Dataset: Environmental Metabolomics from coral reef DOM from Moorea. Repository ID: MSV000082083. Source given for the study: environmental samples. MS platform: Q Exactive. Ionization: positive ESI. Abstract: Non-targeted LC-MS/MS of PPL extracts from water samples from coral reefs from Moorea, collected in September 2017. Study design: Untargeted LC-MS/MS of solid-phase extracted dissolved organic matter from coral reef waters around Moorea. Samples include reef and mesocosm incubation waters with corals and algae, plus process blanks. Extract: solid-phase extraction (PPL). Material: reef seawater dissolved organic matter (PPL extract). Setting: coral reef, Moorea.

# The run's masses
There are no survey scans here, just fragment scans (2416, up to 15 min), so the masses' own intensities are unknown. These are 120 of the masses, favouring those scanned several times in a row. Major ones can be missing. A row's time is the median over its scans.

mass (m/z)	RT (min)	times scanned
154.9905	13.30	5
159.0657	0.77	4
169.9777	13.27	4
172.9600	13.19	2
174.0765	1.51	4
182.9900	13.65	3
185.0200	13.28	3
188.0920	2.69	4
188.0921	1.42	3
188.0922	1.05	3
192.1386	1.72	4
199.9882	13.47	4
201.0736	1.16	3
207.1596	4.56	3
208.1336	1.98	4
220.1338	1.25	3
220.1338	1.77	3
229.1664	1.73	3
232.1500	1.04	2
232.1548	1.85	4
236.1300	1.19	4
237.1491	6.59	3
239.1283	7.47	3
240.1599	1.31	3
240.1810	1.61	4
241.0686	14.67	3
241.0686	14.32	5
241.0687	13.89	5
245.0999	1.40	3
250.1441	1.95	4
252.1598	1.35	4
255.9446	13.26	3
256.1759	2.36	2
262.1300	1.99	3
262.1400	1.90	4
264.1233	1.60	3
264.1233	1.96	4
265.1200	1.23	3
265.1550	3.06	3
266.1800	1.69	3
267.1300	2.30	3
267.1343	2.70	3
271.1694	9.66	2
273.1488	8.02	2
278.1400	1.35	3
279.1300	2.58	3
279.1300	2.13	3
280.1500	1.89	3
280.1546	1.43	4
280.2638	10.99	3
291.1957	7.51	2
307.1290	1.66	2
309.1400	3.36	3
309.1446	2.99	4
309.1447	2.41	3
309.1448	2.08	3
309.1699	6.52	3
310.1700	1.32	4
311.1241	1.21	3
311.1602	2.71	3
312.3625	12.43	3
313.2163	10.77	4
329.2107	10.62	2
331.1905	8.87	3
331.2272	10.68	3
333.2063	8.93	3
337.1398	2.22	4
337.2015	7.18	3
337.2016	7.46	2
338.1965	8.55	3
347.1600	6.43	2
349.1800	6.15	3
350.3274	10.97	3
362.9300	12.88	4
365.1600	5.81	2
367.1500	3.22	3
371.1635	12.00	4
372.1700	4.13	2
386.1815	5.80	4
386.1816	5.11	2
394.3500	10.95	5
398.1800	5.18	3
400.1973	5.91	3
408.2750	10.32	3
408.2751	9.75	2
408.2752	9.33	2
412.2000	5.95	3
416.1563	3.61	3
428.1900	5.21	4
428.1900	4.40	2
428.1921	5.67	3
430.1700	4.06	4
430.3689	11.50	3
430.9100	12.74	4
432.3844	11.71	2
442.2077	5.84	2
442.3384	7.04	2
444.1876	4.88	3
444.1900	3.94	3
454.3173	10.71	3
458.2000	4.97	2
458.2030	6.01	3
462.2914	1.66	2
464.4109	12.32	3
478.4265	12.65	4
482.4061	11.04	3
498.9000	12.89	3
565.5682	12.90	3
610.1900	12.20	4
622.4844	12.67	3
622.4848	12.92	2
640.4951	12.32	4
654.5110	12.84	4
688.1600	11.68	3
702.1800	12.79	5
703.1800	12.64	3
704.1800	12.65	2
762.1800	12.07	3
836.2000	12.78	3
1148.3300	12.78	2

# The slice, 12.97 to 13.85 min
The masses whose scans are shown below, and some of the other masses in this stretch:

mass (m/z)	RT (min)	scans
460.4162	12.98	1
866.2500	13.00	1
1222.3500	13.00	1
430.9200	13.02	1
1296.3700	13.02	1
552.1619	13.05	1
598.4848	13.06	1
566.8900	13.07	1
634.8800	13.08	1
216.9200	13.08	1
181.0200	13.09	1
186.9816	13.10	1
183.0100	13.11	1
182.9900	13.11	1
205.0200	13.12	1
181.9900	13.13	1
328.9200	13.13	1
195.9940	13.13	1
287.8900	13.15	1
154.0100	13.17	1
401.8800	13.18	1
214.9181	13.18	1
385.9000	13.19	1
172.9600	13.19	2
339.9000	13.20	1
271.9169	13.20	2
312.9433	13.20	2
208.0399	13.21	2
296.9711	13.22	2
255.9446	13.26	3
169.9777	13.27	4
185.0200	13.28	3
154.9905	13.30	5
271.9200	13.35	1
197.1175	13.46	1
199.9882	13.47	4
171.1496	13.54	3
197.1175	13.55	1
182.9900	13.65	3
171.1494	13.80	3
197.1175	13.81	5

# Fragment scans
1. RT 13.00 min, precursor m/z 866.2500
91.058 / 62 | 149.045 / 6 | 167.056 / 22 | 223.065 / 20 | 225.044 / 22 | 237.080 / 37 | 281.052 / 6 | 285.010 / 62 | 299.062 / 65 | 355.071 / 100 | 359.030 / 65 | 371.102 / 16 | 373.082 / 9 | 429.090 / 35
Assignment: Likely siloxane background ion.

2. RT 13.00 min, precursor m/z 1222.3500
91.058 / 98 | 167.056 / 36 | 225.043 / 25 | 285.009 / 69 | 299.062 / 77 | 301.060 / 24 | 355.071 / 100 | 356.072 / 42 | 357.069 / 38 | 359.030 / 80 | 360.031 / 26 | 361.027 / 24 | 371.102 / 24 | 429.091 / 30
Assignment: Likely siloxane background ion.

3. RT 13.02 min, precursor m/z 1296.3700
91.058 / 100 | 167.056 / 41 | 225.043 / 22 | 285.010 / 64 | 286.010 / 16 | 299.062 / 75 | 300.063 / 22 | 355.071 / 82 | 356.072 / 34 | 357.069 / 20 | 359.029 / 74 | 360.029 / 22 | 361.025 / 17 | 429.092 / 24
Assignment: Likely siloxane background ion.

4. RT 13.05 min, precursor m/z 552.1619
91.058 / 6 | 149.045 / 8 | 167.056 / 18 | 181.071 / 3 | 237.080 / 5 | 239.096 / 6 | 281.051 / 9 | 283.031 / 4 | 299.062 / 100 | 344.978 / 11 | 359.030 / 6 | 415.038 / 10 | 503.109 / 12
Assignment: Likely siloxane background ion.

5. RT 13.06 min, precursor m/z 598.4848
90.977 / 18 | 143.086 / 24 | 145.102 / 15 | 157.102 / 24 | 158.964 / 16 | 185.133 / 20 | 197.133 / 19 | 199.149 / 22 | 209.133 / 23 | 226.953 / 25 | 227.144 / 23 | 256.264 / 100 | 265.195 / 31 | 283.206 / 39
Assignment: Best ion formula, uncertain: C38H64NO4+.
Annotated peaks:
- 143.086 C11H11+
- 145.102 C11H13+
- 157.102 C12H13+
- 185.133 C14H17+
- 197.133 C15H17+
- 199.149 C15H19+
- 209.133 C16H17+
- 227.144 C16H19O+
- 256.264 C16H34NO+
- 265.195 C20H25+
- 283.206 C20H27O+

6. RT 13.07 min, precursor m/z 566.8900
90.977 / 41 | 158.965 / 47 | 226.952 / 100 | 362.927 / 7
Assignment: Likely salt cluster ion.

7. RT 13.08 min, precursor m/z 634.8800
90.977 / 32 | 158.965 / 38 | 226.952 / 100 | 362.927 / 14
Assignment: Likely salt cluster ion.

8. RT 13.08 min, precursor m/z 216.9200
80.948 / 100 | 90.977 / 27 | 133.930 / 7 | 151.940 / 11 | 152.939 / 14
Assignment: Likely inorganic or metal-containing ion.

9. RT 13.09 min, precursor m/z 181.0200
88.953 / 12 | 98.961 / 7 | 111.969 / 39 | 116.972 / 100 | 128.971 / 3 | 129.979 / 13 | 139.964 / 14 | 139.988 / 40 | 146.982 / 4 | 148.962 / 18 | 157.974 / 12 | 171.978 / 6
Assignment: Likely inorganic or metal-containing ion.

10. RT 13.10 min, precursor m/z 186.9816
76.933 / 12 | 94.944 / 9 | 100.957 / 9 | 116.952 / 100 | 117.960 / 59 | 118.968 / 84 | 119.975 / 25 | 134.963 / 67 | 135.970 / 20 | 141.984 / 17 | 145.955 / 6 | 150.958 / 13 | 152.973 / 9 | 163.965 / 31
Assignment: Likely inorganic or metal-containing ion.

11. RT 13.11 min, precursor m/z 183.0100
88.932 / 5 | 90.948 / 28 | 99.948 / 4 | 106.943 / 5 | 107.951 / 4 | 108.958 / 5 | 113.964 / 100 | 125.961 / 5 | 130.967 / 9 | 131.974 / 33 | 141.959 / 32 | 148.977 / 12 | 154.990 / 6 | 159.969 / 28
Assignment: Likely inorganic or metal-containing ion.

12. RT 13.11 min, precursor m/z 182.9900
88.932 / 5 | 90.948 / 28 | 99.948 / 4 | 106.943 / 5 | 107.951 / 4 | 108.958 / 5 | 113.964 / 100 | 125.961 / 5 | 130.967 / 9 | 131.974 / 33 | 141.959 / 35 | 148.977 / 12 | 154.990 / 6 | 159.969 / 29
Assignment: Likely inorganic or metal-containing ion.

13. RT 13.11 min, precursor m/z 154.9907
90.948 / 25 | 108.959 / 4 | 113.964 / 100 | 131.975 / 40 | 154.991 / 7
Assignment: Likely inorganic or metal-containing ion.

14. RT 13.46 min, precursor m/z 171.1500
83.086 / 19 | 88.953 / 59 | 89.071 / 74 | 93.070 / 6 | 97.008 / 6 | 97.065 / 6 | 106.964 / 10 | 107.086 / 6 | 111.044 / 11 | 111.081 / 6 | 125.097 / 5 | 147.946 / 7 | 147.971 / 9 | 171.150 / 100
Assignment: C9H19N2O+; most likely C9H18N2O as [M+H]+. No structure assigned.
Annotated peaks:
- 83.086 C6H11+ loss of C3H8N2O
- 89.071 C3H9N2O+ loss of C6H10
- 93.070 C7H9+
- 97.065 C6H9O+ loss of C3H10N2
- 107.086 C8H11+
- 111.081 C7H11O+ loss of C2H8N2
- 125.097 C8H13O+ loss of CH6N2
- 171.150 precursor

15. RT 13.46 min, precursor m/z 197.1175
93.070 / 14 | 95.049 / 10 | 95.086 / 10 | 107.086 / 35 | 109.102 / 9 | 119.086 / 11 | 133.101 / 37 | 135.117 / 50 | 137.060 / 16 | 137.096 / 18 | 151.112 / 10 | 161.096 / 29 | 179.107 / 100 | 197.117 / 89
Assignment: Level 2: Loliolide | C11H16O3 | [M+H]+ | CC1(C)CC(O)CC2(C)OC(=O)C=C12. Compound class: Organoheterocyclic compounds > Benzofurans.
Annotated peaks:
- 93.070 C7H9+ loss of C4H8O3
- 95.049 C6H7O+ loss of C5H10O2
- 95.086 C7H11+ loss of C4H6O3
- 107.086 C8H11+ loss of C3H6O3
- 109.102 C8H13+ loss of C3H4O3
- 119.086 C9H11+ loss of C2H6O3
- 133.101 C10H13+ loss of CH2O2 + H2O
- 135.117 C10H15+ loss of CH2O3
- 137.060 C8H9O2+ loss of C3H8O
- 137.096 C9H13O+ loss of C2H4O2
- 151.112 C10H15O+ loss of CH2O2
- 161.096 C11H13O+ loss of 2 H2O
- 179.107 C11H15O2+ loss of H2O
- 197.117 precursor

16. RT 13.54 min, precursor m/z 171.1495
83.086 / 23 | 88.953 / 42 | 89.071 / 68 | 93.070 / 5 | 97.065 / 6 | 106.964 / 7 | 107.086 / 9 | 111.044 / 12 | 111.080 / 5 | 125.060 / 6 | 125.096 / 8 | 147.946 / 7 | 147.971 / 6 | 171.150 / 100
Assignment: C9H19N2O+; most likely C9H18N2O as [M+H]+. No structure assigned.
Annotated peaks:
- 83.086 C6H11+ loss of C3H8N2O
- 89.071 C3H9N2O+ loss of C6H10
- 93.070 C7H9+
- 97.065 C6H9O+ loss of C3H10N2
- 107.086 C8H11+
- 111.080 C7H11O+ loss of C2H8N2
- 125.096 C8H13O+ loss of CH6N2
- 171.150 precursor

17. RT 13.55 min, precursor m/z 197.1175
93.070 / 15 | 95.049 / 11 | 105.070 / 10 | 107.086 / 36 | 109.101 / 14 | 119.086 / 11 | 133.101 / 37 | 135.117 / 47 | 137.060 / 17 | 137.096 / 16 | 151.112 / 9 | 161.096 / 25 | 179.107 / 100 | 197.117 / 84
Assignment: [M+H]+, C11H16O3, CC1(C)CC(O)CC2(C)OC(=O)C=C12, Loliolide [level 2]. Belongs to Organoheterocyclic compounds / Benzofurans.
Annotated peaks:
- 93.070 C7H9+ loss of C4H8O3
- 95.049 C6H7O+ loss of C5H10O2
- 105.070 C8H9+ loss of C3H8O3
- 107.086 C8H11+ loss of C3H6O3
- 109.101 C8H13+ loss of C3H4O3
- 119.086 C9H11+ loss of C2H6O3
- 133.101 C10H13+ loss of CH2O2 + H2O
- 135.117 C10H15+ loss of CH2O3
- 137.060 C8H9O2+ loss of C3H8O
- 137.096 C9H13O+ loss of C2H4O2
- 151.112 C10H15O+ loss of CH2O2
- 161.096 C11H13O+ loss of 2 H2O
- 179.107 C11H15O2+ loss of H2O
- 197.117 precursor

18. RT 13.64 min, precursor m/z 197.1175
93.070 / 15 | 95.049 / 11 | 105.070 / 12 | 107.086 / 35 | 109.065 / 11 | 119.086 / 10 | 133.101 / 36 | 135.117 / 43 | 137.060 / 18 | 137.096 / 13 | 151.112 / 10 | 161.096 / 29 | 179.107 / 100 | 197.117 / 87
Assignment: C11H16O3, seen as [M+H]+. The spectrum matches Loliolide, CC1(C)CC(O)CC2(C)OC(=O)C=C12 (MSI level 2). Belongs to Benzofurans.
Annotated peaks:
- 93.070 C7H9+ loss of C4H8O3
- 95.049 C6H7O+ loss of C5H10O2
- 105.070 C8H9+ loss of C3H8O3
- 107.086 C8H11+ loss of C3H6O3
- 109.065 C7H9O+ loss of C4H8O2
- 119.086 C9H11+ loss of C2H6O3
- 133.101 C10H13+ loss of CH2O2 + H2O
- 135.117 C10H15+ loss of CH2O3
- 137.060 C8H9O2+ loss of C3H8O
- 137.096 C9H13O+ loss of C2H4O2
- 151.112 C10H15O+ loss of CH2O2
- 161.096 C11H13O+ loss of 2 H2O
- 179.107 C11H15O2+ loss of H2O
- 197.117 precursor

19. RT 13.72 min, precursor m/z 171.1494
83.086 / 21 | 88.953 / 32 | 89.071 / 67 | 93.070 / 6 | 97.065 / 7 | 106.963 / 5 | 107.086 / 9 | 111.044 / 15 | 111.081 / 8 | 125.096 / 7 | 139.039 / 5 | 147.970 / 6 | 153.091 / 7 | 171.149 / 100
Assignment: C9H19N2O+; most likely C9H18N2O as [M+H]+. No structure assigned.
Annotated peaks:
- 83.086 C6H11+ loss of C3H8N2O
- 89.071 C3H9N2O+ loss of C6H10
- 93.070 C7H9+
- 97.065 C6H9O+ loss of C3H10N2
- 107.086 C8H11+
- 111.081 C7H11O+ loss of C2H8N2
- 125.096 C8H13O+ loss of CH6N2
- 171.149 precursor

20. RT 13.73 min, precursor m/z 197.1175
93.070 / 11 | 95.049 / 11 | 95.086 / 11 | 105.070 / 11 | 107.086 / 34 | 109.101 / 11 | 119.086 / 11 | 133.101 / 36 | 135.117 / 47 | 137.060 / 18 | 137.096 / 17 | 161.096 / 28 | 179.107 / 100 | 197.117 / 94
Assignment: C11H16O3, seen as [M+H]+. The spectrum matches Loliolide, O=C1C=C2C(C)(C)CC(O)CC2(C)O1 (MSI level 2). Belongs to Benzofurans.
Annotated peaks:
- 93.070 C7H9+ loss of C4H8O3
- 95.049 C6H7O+ loss of C5H10O2
- 95.086 C7H11+ loss of C4H6O3
- 105.070 C8H9+ loss of C3H8O3
- 107.086 C8H11+ loss of C3H6O3
- 109.101 C8H13+ loss of C3H4O3
- 119.086 C9H11+ loss of C2H6O3
- 133.101 C10H13+ loss of CH2O2 + H2O
- 135.117 C10H15+ loss of CH2O3
- 137.060 C8H9O2+ loss of C3H8O
- 137.096 C9H13O+ loss of C2H4O2
- 161.096 C11H13O+ loss of 2 H2O
- 179.107 C11H15O2+ loss of H2O
- 197.117 precursor

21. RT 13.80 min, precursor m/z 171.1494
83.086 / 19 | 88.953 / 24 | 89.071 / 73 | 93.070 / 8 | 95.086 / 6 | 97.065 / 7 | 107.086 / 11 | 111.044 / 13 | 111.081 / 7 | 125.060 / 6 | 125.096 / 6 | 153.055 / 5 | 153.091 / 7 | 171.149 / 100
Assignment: C9H19N2O+; most likely C9H18N2O as [M+H]+. No structure assigned.
Annotated peaks:
- 83.086 C6H11+ loss of C3H8N2O
- 89.071 C3H9N2O+ loss of C6H10
- 93.070 C7H9+
- 95.086 C7H11+ loss of C2H8N2O
- 97.065 C6H9O+ loss of C3H10N2
- 107.086 C8H11+
- 111.081 C7H11O+ loss of C2H8N2
- 125.096 C8H13O+ loss of CH6N2
- 171.149 precursor

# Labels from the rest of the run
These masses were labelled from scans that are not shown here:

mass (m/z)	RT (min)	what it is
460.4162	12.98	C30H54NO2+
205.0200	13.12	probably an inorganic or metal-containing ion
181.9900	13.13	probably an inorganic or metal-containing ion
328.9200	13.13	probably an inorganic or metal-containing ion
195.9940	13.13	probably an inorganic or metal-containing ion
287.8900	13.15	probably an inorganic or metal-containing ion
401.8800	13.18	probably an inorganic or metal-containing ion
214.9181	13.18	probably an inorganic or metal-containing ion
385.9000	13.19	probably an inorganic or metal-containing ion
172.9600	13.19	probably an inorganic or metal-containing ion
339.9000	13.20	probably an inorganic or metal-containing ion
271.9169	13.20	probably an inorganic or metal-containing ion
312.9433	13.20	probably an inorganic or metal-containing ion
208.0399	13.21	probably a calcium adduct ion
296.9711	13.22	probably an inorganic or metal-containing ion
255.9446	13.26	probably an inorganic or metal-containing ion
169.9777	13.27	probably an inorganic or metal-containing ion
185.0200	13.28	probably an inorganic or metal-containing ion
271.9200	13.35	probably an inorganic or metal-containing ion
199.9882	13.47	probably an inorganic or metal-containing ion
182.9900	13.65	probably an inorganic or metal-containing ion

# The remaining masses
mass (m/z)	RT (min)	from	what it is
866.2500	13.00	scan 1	probably a siloxane background ion
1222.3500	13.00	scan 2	probably a siloxane background ion
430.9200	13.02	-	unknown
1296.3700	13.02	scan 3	probably a siloxane background ion
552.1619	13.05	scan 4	probably a siloxane background ion
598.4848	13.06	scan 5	tentatively C38H64NO4+
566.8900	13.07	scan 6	probably a salt cluster ion
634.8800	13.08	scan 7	probably a salt cluster ion
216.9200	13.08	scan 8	probably an inorganic or metal-containing ion
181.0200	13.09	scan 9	probably an inorganic or metal-containing ion
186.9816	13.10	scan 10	probably an inorganic or metal-containing ion
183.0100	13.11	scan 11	probably an inorganic or metal-containing ion
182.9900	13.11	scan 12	probably an inorganic or metal-containing ion
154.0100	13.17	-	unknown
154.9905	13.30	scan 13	probably an inorganic or metal-containing ion
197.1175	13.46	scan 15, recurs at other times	putatively Loliolide, C11H16O3 [M+H]+ (perhaps background, or a peak's tail)
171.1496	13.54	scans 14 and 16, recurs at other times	probably C9H18N2O [M+H]+ (perhaps background, or a peak's tail)
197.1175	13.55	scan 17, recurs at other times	putatively Loliolide, C11H16O3 [M+H]+ (perhaps background, or a peak's tail)
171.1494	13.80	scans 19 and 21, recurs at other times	probably C9H18N2O [M+H]+ (perhaps background, or a peak's tail)
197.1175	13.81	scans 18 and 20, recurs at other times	putatively Loliolide, C11H16O3 [M+H]+ (perhaps background, or a peak's tail)